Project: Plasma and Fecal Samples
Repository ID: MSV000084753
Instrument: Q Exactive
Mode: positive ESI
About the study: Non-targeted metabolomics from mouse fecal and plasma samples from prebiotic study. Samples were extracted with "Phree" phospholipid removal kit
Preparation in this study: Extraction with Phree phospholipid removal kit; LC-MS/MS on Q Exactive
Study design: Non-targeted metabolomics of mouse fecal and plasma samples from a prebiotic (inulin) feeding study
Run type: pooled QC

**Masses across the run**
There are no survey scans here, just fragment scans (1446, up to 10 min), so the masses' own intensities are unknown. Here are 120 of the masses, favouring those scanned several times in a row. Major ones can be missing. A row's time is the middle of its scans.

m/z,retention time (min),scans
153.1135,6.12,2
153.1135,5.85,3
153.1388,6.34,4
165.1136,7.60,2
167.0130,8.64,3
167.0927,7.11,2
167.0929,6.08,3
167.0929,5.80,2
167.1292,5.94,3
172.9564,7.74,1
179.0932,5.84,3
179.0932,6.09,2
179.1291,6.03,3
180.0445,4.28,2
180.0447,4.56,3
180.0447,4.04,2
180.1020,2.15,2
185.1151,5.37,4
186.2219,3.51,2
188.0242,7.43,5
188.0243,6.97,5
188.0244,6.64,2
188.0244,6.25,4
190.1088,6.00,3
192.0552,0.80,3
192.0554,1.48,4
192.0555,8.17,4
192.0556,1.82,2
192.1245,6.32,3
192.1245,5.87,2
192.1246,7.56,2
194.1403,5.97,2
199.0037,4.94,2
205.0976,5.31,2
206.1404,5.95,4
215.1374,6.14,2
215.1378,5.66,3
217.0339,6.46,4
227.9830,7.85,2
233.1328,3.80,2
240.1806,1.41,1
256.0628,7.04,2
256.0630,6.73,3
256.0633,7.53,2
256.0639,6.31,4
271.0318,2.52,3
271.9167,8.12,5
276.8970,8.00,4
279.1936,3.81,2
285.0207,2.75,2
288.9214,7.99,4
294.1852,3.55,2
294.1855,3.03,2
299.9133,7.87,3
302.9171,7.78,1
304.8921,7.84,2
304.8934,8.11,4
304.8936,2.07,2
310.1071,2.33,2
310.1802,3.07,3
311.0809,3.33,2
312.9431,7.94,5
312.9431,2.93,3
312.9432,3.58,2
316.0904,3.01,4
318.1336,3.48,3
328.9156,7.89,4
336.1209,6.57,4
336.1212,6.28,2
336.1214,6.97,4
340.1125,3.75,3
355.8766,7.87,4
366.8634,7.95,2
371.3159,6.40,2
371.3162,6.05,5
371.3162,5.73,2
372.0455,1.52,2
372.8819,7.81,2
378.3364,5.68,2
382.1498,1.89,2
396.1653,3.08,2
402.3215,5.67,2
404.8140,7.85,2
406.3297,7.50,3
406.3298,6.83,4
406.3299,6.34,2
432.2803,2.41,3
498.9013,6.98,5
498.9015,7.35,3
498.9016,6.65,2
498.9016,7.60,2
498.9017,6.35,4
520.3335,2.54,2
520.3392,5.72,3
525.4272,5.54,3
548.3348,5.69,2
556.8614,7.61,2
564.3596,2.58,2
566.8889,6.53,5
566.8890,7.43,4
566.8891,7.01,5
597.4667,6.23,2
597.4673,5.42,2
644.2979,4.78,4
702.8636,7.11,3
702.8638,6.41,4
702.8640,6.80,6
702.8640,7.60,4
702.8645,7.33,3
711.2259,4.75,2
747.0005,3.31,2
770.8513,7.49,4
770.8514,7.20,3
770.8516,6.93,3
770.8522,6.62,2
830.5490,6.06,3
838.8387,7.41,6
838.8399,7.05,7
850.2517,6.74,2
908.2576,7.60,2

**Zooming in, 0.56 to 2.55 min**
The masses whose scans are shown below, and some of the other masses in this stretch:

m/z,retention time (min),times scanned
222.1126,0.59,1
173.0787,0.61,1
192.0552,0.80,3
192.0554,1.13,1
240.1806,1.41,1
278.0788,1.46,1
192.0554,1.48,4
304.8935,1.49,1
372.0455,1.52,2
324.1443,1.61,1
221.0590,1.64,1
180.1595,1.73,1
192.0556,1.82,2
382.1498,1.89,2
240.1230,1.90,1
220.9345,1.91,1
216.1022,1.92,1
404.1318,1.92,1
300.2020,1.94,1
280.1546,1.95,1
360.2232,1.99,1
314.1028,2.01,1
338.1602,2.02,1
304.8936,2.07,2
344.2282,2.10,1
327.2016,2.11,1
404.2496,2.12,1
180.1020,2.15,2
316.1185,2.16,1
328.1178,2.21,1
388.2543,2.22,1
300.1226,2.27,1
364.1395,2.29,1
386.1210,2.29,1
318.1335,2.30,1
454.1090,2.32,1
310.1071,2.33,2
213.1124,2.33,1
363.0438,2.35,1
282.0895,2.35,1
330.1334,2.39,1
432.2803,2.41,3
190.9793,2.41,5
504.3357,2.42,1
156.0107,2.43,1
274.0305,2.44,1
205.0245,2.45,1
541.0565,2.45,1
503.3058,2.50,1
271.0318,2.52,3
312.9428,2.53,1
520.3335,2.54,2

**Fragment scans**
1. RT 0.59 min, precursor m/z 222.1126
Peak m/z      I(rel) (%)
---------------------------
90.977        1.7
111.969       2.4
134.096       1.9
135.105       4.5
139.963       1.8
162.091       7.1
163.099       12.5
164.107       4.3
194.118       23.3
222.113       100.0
Ion formula C12H16NO3+; adduct and structure open. (p = 0.98).
Annotated peaks:
134.096 = C9H12N+ loss of C3H4O3
135.105 = C9H13N+•
162.091 = C10H12NO+ loss of C2H4O2
163.099 = C10H13NO+•
164.107 = C10H14NO+ loss of C2H2O2
194.118 = C11H16NO2+ loss of CO
222.113 = C12H16NO3+ (precursor)

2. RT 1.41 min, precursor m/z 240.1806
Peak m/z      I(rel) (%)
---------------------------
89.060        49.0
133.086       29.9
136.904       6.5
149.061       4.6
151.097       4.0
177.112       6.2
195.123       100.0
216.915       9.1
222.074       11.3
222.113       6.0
Likely 3,6,9,12-Tetraoxatetradecan-1-ol, CCOCCOCCOCCOCCO (C10H22O5, [M+NH4]+). (p = 0.71). Likely class: Organooxygen compounds.
Annotated peaks:
89.060 = C4H9O2+
177.112 = C8H17O4+
195.123 = C8H19O5+ loss of C2H7N
Candidates for C10H22O5 [M+NH4]+, with the chance of each:
3,6,9,12-Tetraoxatetradecan-1-ol, CCOCCOCCOCCOCCO (71%)
something else (29%)

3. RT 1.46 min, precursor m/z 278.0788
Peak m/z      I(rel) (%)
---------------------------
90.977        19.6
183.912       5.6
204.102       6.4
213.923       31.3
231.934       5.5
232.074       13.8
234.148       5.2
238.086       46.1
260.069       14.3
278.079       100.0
Neutral losses: H2O to 260.069, CH2O2 to 232.074. No confident formula. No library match.

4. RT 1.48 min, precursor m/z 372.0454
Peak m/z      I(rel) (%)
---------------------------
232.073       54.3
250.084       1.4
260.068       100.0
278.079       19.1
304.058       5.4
Candidate ion formulas, none certain: C12H16NNaO9P+, score 0.76. Top candidate: [M+Na]+ of C12H16NO9P. If C12H16NNaO9P+: fragments: 304.058 C11H15NO7P+, 260.068 C10H15NO5P+, 232.073 C9H15NO4P+. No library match.

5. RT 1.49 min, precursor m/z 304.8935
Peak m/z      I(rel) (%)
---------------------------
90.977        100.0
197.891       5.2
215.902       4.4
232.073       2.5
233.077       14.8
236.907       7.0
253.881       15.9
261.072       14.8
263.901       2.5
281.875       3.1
Likely inorganic or metal-containing ion. (p = 0.80)

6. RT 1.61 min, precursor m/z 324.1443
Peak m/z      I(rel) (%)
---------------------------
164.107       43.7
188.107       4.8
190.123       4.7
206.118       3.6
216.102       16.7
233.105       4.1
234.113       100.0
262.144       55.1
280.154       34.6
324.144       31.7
Ion formula probably C16H22NO6+. (p = 0.63).
Annotated peaks:
164.107 = C10H14NO+ loss of C6H8O5
188.107 = C12H14NO+ loss of C4H8O5
190.123 = C12H16NO+ loss of C4H6O5
216.102 = C13H14NO2+ loss of C3H8O4
234.113 = C13H16NO3+ loss of C3H6O3
262.144 = C15H20NO3+ loss of CH2O3
280.154 = C15H22NO4+ loss of CO2
324.144 = C16H22NO6+ (precursor)

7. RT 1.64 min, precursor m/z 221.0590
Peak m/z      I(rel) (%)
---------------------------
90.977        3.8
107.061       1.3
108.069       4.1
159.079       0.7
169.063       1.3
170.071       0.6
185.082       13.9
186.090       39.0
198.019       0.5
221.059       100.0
C10H10ClN4+; most likely C10H9ClN4 as [M+H]+. No structure assigned. (p = 0.76).
Annotated peaks:
108.069 = C6H8N2+•
185.082 = C10H9N4+ loss of HCl
186.090 = C10H10N4+•
221.059 = C10H10ClN4+ (precursor)
Candidates for C10H9ClN4 [M+H]+, with the chance of each:
4-N-(6-chloropyridazin-3-yl)benzene-1,4-diamine, Nc1ccc(Nc2ccc(Cl)nn2)cc1 (22%)
Nc1ccc(Nc2nccc(Cl)n2)cc1 (in silico) (3%)
something else (75%)

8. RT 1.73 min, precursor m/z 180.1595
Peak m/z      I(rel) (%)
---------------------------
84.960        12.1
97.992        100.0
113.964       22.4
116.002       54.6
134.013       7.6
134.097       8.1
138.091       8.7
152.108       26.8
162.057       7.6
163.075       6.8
No confident formula. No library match.

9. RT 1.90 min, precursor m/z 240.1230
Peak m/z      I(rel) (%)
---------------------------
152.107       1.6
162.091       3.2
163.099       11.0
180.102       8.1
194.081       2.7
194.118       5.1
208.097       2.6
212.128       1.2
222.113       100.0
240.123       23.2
C12H18NO4+; most likely C12H17NO4 as [M+H]+. No structure assigned. (p = 0.92).
Annotated peaks:
163.099 = C10H13NO+•
180.102 = C10H14NO2+ loss of C2H4O2
194.118 = C11H16NO2+ loss of CH2O2
222.113 = C12H16NO3+ loss of H2O
240.123 = C12H18NO4+ (precursor)

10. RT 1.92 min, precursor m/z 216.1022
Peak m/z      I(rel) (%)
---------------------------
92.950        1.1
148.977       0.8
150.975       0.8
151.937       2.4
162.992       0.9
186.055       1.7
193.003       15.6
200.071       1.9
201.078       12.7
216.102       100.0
Ion formula probably C13H14NO2+.

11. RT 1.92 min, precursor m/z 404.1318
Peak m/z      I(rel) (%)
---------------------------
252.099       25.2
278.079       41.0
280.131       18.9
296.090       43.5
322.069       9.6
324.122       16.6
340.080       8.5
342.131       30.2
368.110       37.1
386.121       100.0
C18H23NNaO8+; most likely C18H23NO8 as [M+Na]+. No structure assigned. This ion alone may not settle the call. (p = 0.79).
Annotated peaks:
252.099 = C14H15NNaO2+ loss of C4H8O6
280.131 = C16H19NNaO2+ loss of C2H4O6
296.090 = C15H15NNaO4+ loss of C3H8O4
324.122 = C17H19NNaO4+ loss of CH4O4
342.131 = C17H21NNaO5+ loss of CH2O3
386.121 = C18H21NNaO7+ loss of H2O

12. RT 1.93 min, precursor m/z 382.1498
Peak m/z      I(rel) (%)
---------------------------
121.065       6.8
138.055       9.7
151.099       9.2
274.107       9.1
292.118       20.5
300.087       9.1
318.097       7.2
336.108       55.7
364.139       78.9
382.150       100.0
Comes out with scan 11, and together they fit one molecule, C18H23NO8, as [M+Na]+ there and [M+H]+ here. The ion is then C18H24NO8+.
Annotated peaks:
121.065 = C8H9O+
138.055 = C7H8NO2+
151.099 = C9H13NO+•
274.107 = C15H16NO4+ loss of C3H8O4
292.118 = C15H18NO5+ loss of C3H6O3
300.087 = C16H14NO5+
318.097 = C16H16NO6+
336.108 = C16H18NO7+ loss of C2H6O
364.139 = C18H22NO7+ loss of H2O
382.150 = C18H24NO8+ (precursor)

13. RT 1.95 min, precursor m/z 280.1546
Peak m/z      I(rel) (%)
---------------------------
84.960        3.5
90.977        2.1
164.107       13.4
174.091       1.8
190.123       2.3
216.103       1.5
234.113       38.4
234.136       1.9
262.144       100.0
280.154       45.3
Ion formula C15H22NO4+; adduct and structure open. (p = 1.00).
Annotated peaks:
164.107 = C10H14NO+ loss of C5H8O3
234.113 = C13H16NO3+ loss of C2H6O
262.144 = C15H20NO3+ loss of H2O
280.154 = C15H22NO4+ (precursor)

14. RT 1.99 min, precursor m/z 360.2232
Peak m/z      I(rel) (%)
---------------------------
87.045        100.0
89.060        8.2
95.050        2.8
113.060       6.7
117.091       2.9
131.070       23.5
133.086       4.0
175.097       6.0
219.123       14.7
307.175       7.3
No confident formula. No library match.

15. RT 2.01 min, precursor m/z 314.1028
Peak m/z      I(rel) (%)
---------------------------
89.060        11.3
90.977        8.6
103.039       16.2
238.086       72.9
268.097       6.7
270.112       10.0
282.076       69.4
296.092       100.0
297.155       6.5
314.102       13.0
C17H16NO5+; most likely C17H15NO5 as [M+H]+. No structure assigned. (p = 0.87).
Annotated peaks:
103.039 = C4H7O3+
238.086 = C15H12NO2+ loss of C2H4O3
268.097 = C16H14NO3+ loss of CH2O2
282.076 = C16H12NO4+ loss of CH4O
296.092 = C17H14NO4+ loss of H2O
314.102 = C17H16NO5+ (precursor)

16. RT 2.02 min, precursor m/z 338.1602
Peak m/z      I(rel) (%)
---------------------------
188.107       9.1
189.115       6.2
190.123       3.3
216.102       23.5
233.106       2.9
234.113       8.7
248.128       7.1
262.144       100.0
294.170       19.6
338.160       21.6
Ion formula probably C17H24NO6+. (p = 0.85).
Annotated peaks:
188.107 = C12H14NO+ loss of C5H10O5
216.102 = C13H14NO2+ loss of C4H10O4
234.113 = C13H16NO3+ loss of C4H8O3
248.128 = C14H18NO3+ loss of C3H6O3
262.144 = C15H20NO3+ loss of C2H4O3
294.170 = C16H24NO4+ loss of CO2
338.160 = C17H24NO6+ (precursor)

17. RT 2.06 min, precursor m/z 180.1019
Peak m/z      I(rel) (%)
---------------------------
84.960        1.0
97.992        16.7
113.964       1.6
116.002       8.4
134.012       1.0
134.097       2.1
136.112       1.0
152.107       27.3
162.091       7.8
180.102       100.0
C10H14NO2+; most likely C10H13NO2 as [M+H]+. No structure assigned. (p = 0.70).
Annotated peaks:
134.097 = C9H12N+ loss of CH2O2
152.107 = C9H14NO+ loss of CO
162.091 = C10H12NO+ loss of H2O
180.102 = C10H14NO2+ (precursor)

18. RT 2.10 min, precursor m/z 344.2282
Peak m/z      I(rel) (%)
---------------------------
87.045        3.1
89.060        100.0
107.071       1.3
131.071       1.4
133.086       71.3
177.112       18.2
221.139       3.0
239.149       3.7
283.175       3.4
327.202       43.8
C14H30O8, seen as [M+NH4]+; assigned to heptaethylene glycol, OCCOCCOCCOCCOCCOCCOCCO. (p = 0.96). Likely class: Organooxygen compounds.
Annotated peaks:
89.060 = C4H9O2+ (*CCOCCO)
133.086 = C6H13O3+ (*CCOCCOCCO)
177.112 = C8H17O4+ (*CCOCCOCCOCCO)
327.202 = C14H31O8+ loss of NH3
Candidates for C14H30O8 [M+NH4]+, with the chance of each:
heptaethylene glycol, OCCOCCOCCOCCOCCOCCOCCO (96%)
something else (4%)

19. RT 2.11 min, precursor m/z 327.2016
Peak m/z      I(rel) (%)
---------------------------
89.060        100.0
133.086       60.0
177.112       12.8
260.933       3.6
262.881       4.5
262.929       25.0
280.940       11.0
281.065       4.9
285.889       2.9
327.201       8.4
Elutes with scan 18, and the two masses fit one molecule, C14H30O8, as [M+NH4]+ there and [M+H]+ here. Tentatively heptaethylene glycol, OCCOCCOCCOCCOCCOCCOCCO (C14H30O8, [M+H]+). This ion alone may not settle the call. (p = 0.56).
Annotated peaks:
89.060 = C4H9O2+
133.086 = C6H13O3+ loss of C8H18O5
177.112 = C8H17O4+ loss of C6H14O4
327.201 = C14H31O8+ (precursor)

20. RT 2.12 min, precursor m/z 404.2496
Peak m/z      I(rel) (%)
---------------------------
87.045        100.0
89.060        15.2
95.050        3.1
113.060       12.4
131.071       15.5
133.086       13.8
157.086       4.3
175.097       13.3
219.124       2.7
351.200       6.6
No confident formula. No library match.

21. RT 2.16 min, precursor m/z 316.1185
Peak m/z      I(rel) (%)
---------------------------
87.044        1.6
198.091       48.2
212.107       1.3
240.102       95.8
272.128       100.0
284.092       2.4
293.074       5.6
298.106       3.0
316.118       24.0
Ion formula probably C17H18NO5+. (p = 0.52).
Annotated peaks:
198.091 = C13H12NO+ loss of C4H6O4
240.102 = C15H14NO2+ loss of C2H4O3
272.128 = C16H18NO3+ loss of CO2
316.118 = C17H18NO5+ (precursor)

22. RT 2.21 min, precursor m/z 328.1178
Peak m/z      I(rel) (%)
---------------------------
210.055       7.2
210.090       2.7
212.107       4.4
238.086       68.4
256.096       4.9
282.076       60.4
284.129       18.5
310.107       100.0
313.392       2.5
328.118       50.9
C18H18NO5+; most likely C18H17NO5 as [M+H]+. No structure assigned. (p = 0.98).
Annotated peaks:
210.055 = C13H8NO2+ loss of C5H10O3
212.107 = C14H14NO+ loss of C4H4O4
238.086 = C15H12NO2+ loss of C3H6O3
256.096 = C15H14NO3+ loss of C3H4O2
282.076 = C16H12NO4+ loss of C2H6O
284.129 = C17H18NO3+ loss of CO2
310.107 = C18H16NO4+ loss of H2O
328.118 = C18H18NO5+ (precursor)

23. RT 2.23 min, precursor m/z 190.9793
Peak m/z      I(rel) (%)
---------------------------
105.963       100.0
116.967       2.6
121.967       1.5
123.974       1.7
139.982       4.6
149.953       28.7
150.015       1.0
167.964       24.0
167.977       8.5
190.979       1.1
Likely inorganic or metal-containing ion. (p = 0.80)

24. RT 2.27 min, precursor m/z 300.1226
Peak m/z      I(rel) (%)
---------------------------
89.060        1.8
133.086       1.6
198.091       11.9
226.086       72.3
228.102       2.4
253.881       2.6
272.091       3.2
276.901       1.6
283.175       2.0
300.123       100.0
Ion formula probably C17H18NO4+. (p = 0.55).
Annotated peaks:
198.091 = C13H12NO+ loss of C4H6O3
226.086 = C14H12NO2+ loss of C3H6O2
300.123 = C17H18NO4+ (precursor)

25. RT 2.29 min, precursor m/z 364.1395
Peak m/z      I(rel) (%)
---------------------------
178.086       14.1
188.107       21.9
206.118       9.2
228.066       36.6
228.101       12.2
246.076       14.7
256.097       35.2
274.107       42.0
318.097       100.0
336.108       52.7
C18H22NO7+; most likely C18H21NO7 as [M+H]+. No structure assigned. (p = 0.94).
Annotated peaks:
178.086 = C10H12NO2+ loss of C8H10O5
188.107 = C12H14NO+ loss of C6H8O6
206.118 = C12H16NO2+ loss of C6H6O5
228.066 = C13H10NO3+ loss of C5H12O4
228.101 = C11H16O5+•
246.076 = C13H12NO4+ loss of C5H10O3
256.097 = C15H14NO3+ loss of C3H8O4
274.107 = C15H16NO4+ loss of C3H6O3
318.097 = C16H16NO6+ loss of C2H6O
336.108 = C16H18NO7+ loss of C2H4

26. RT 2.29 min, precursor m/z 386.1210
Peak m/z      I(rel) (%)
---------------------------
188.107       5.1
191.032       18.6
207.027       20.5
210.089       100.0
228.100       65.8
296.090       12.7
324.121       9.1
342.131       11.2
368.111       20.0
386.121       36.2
Comes out with scan 25, and together they fit one molecule, C18H21NO7, as [M+H]+ there and [M+Na]+ here. The ion is then C18H21NNaO7+.
Annotated peaks:
188.107 = C12H14NO+ loss of C6H7NaO6
191.032 = C8H8NaO4+ loss of C10H13NO3
207.027 = C8H8NaO5+ loss of C10H13NO2
210.089 = C12H13NNaO+ loss of C6H8O6
228.100 = C12H15NNaO2+ loss of C6H6O5
296.090 = C15H15NNaO4+ loss of C3H6O3
324.121 = C17H19NNaO4+ loss of CH2O3
342.131 = C17H21NNaO5+ loss of CO2
368.111 = C18H19NNaO6+ loss of H2O
386.121 = C18H21NNaO7+ (precursor)

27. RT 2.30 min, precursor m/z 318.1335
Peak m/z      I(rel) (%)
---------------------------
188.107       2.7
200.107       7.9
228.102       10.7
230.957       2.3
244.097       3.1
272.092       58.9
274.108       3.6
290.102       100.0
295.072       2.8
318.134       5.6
C17H20NO5+; most likely C17H19NO5 as [M+H]+. No structure assigned. (p = 0.85).
Annotated peaks:
200.107 = C13H14NO+ loss of C4H6O4
228.102 = C14H14NO2+ loss of C3H6O3
272.092 = C15H14NO4+ loss of C2H6O
290.102 = C15H16NO5+ loss of C2H4
318.134 = C17H20NO5+ (precursor)

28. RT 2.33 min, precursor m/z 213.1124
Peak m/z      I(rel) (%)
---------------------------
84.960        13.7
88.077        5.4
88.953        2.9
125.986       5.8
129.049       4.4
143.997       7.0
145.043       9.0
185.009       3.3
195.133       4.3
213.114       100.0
No confident formula. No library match.

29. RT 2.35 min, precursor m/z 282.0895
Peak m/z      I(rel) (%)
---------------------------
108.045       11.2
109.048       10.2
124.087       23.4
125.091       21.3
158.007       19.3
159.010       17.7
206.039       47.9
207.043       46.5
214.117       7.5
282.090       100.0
No confident formula. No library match.

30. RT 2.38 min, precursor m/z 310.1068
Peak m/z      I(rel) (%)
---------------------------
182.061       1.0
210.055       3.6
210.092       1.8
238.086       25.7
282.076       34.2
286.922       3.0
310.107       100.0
Ion formula probably C18H16NO4+. (p = 0.58).
Annotated peaks:
210.055 = C13H8NO2+ loss of C5H8O2
210.092 = C14H12NO+ loss of C4H4O3
238.086 = C15H12NO2+ loss of C3H4O2
282.076 = C16H12NO4+ loss of C2H4
310.107 = C18H16NO4+ (precursor)

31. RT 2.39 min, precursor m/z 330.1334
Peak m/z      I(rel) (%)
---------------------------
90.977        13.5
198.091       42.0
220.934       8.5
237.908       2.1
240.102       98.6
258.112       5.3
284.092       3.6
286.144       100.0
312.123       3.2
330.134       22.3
C18H20NO5+; most likely C18H19NO5 as [M+H]+. No structure assigned. (p = 0.72).
Annotated peaks:
198.091 = C13H12NO+ loss of C5H8O4
240.102 = C15H14NO2+ loss of C3H6O3
286.144 = C17H20NO3+ loss of CO2
330.134 = C18H20NO5+ (precursor)

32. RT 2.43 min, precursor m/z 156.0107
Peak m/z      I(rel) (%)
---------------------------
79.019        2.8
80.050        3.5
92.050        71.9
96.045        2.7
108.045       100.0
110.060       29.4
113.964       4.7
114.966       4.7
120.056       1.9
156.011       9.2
Likely Sulfanilic acid, Nc1ccc(S(=O)(=O)O)cc1 (C6H7NO3S, [M+H-H2O]+). (p = 0.85).
Annotated peaks:
92.050 = C6H6N+ (*c1ccc(N)cc1)
108.045 = C6H6NO+ loss of OS
113.964 = C3NO2S+ loss of C3H6
156.011 = C6H6NO2S+ (precursor)
Candidates for C6H7NO3S [M+H-H2O]+, with the chance of each:
Sulfanilic acid, Nc1ccc(S(=O)(=O)O)cc1 (85%)
something else (15%)

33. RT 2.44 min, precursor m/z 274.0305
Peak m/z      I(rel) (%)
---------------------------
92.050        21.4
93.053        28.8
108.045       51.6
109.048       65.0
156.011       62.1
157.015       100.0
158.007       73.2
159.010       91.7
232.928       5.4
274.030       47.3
No confident formula. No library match.

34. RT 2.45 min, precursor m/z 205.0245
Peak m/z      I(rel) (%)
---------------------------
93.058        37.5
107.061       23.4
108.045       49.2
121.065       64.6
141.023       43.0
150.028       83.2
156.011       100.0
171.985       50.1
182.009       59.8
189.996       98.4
No confident formula. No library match.

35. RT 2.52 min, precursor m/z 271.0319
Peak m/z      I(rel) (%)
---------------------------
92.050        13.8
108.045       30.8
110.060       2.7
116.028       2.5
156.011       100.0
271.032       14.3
[M+H]+, C9H10N4O2S2, Cc1nnc(NS(=O)(=O)c2ccc(N)cc2)s1, sulfamethizole [level 2]. Belongs to Benzenoids > Benzene and substituted derivatives.
Annotated peaks:
92.050 = C6H6N+ (*c1ccc(N)cc1)
108.045 = C6H6NO+ loss of C3H5N3OS2
110.060 = C6H8NO+ loss of C3H3N3OS2
116.028 = C3H6N3S+ loss of C6H5NO2S
156.011 = C6H6NO2S+ (*S(=O)(=O)c1ccc(N)cc1)
271.032 = C9H11N4O2S2+ (precursor)

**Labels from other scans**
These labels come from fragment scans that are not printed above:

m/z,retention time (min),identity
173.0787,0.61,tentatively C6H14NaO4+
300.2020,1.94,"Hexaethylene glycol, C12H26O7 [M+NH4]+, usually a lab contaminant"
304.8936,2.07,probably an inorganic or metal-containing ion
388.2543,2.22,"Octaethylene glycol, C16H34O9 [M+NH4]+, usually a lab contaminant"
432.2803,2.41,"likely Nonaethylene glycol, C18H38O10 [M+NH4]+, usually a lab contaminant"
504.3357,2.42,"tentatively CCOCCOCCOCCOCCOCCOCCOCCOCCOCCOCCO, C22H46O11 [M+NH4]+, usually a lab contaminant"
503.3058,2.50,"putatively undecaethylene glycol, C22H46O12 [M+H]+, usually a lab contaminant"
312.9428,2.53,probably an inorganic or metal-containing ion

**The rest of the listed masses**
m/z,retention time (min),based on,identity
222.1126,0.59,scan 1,C12H16NO3+
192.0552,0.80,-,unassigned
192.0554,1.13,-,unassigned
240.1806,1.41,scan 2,"likely 3,6,9,12-Tetraoxatetradecan-1-ol, C10H22O5 [M+NH4]+, usually a lab contaminant"
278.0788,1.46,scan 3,unassigned
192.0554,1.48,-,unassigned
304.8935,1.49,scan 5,probably an inorganic or metal-containing ion
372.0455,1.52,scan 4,unassigned
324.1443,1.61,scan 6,tentatively C16H22NO6+
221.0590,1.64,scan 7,probably C10H9ClN4 [M+H]+
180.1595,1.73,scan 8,unassigned
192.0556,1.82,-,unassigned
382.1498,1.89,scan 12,probably C18H23NO8 [M+H]+
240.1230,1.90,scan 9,probably C12H17NO4 [M+H]+
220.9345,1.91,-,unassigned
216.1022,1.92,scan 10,tentatively C13H14NO2+
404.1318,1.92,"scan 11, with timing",probably [M+Na]+ of the molecule that gives 382.1498 (C18H23NO8)
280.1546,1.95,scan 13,C15H22NO4+
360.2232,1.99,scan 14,unassigned
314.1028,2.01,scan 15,probably C17H15NO5 [M+H]+
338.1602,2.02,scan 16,tentatively C17H24NO6+
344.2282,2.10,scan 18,"heptaethylene glycol, C14H30O8 [M+NH4]+, usually a lab contaminant"
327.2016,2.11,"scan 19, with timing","probably [M+H]+ of the molecule that gives 344.2282 (heptaethylene glycol), usually a lab contaminant"
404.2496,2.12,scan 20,unassigned
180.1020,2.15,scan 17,probably C10H13NO2 [M+H]+
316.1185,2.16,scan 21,tentatively C17H18NO5+
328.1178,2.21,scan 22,probably C18H17NO5 [M+H]+
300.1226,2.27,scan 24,tentatively C17H18NO4+
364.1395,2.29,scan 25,probably C18H21NO7 [M+H]+
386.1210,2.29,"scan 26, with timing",probably [M+Na]+ of the molecule that gives 364.1395 (C18H21NO7)
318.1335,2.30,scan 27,probably C17H19NO5 [M+H]+
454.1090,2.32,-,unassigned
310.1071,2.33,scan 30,tentatively C18H16NO4+
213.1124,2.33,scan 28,unassigned
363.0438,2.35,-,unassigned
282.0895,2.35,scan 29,unassigned
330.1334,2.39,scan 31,probably C18H19NO5 [M+H]+
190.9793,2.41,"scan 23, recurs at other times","probably an inorganic or metal-containing ion (perhaps background, or a peak's tail)"
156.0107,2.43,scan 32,"likely Sulfanilic acid, C6H7NO3S [M+H-H2O]+, usually a lab contaminant"
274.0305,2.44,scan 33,unassigned
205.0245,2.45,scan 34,unassigned
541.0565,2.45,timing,"probably [2M+H]+ of the molecule that gives 271.0318 (putatively sulfamethizole), often an added standard"
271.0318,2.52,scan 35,"putatively sulfamethizole, C9H10N4O2S2 [M+H]+, often an added standard"
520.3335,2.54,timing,"probably [M+NH4]+ of the molecule that gives 503.3058 (putatively undecaethylene glycol), usually a lab contaminant"

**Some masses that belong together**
- At 1.89 min, 2 masses probably come from one molecule, C18H23NO8: 382.1498 [M+H]+ and 404.1318 [M+Na]+.
- At 2.10 min, 2 masses probably come from one molecule, heptaethylene glycol (C14H30O8), usually a lab contaminant: 344.2282 [M+NH4]+ and 327.2016 [M+H]+.
- At 2.29 min, 2 masses probably come from one molecule, C18H21NO7: 364.1395 [M+H]+ and 386.1210 [M+Na]+.
- At 2.50 min, 2 masses probably come from one molecule, putatively undecaethylene glycol (C22H46O12), usually a lab contaminant: 503.3058 [M+H]+ and 520.3335 [M+NH4]+.
- At 2.52 min, 2 masses probably come from one molecule, putatively sulfamethizole (C9H10N4O2S2), often an added standard: 271.0318 [M+H]+ and 541.0565 [2M+H]+.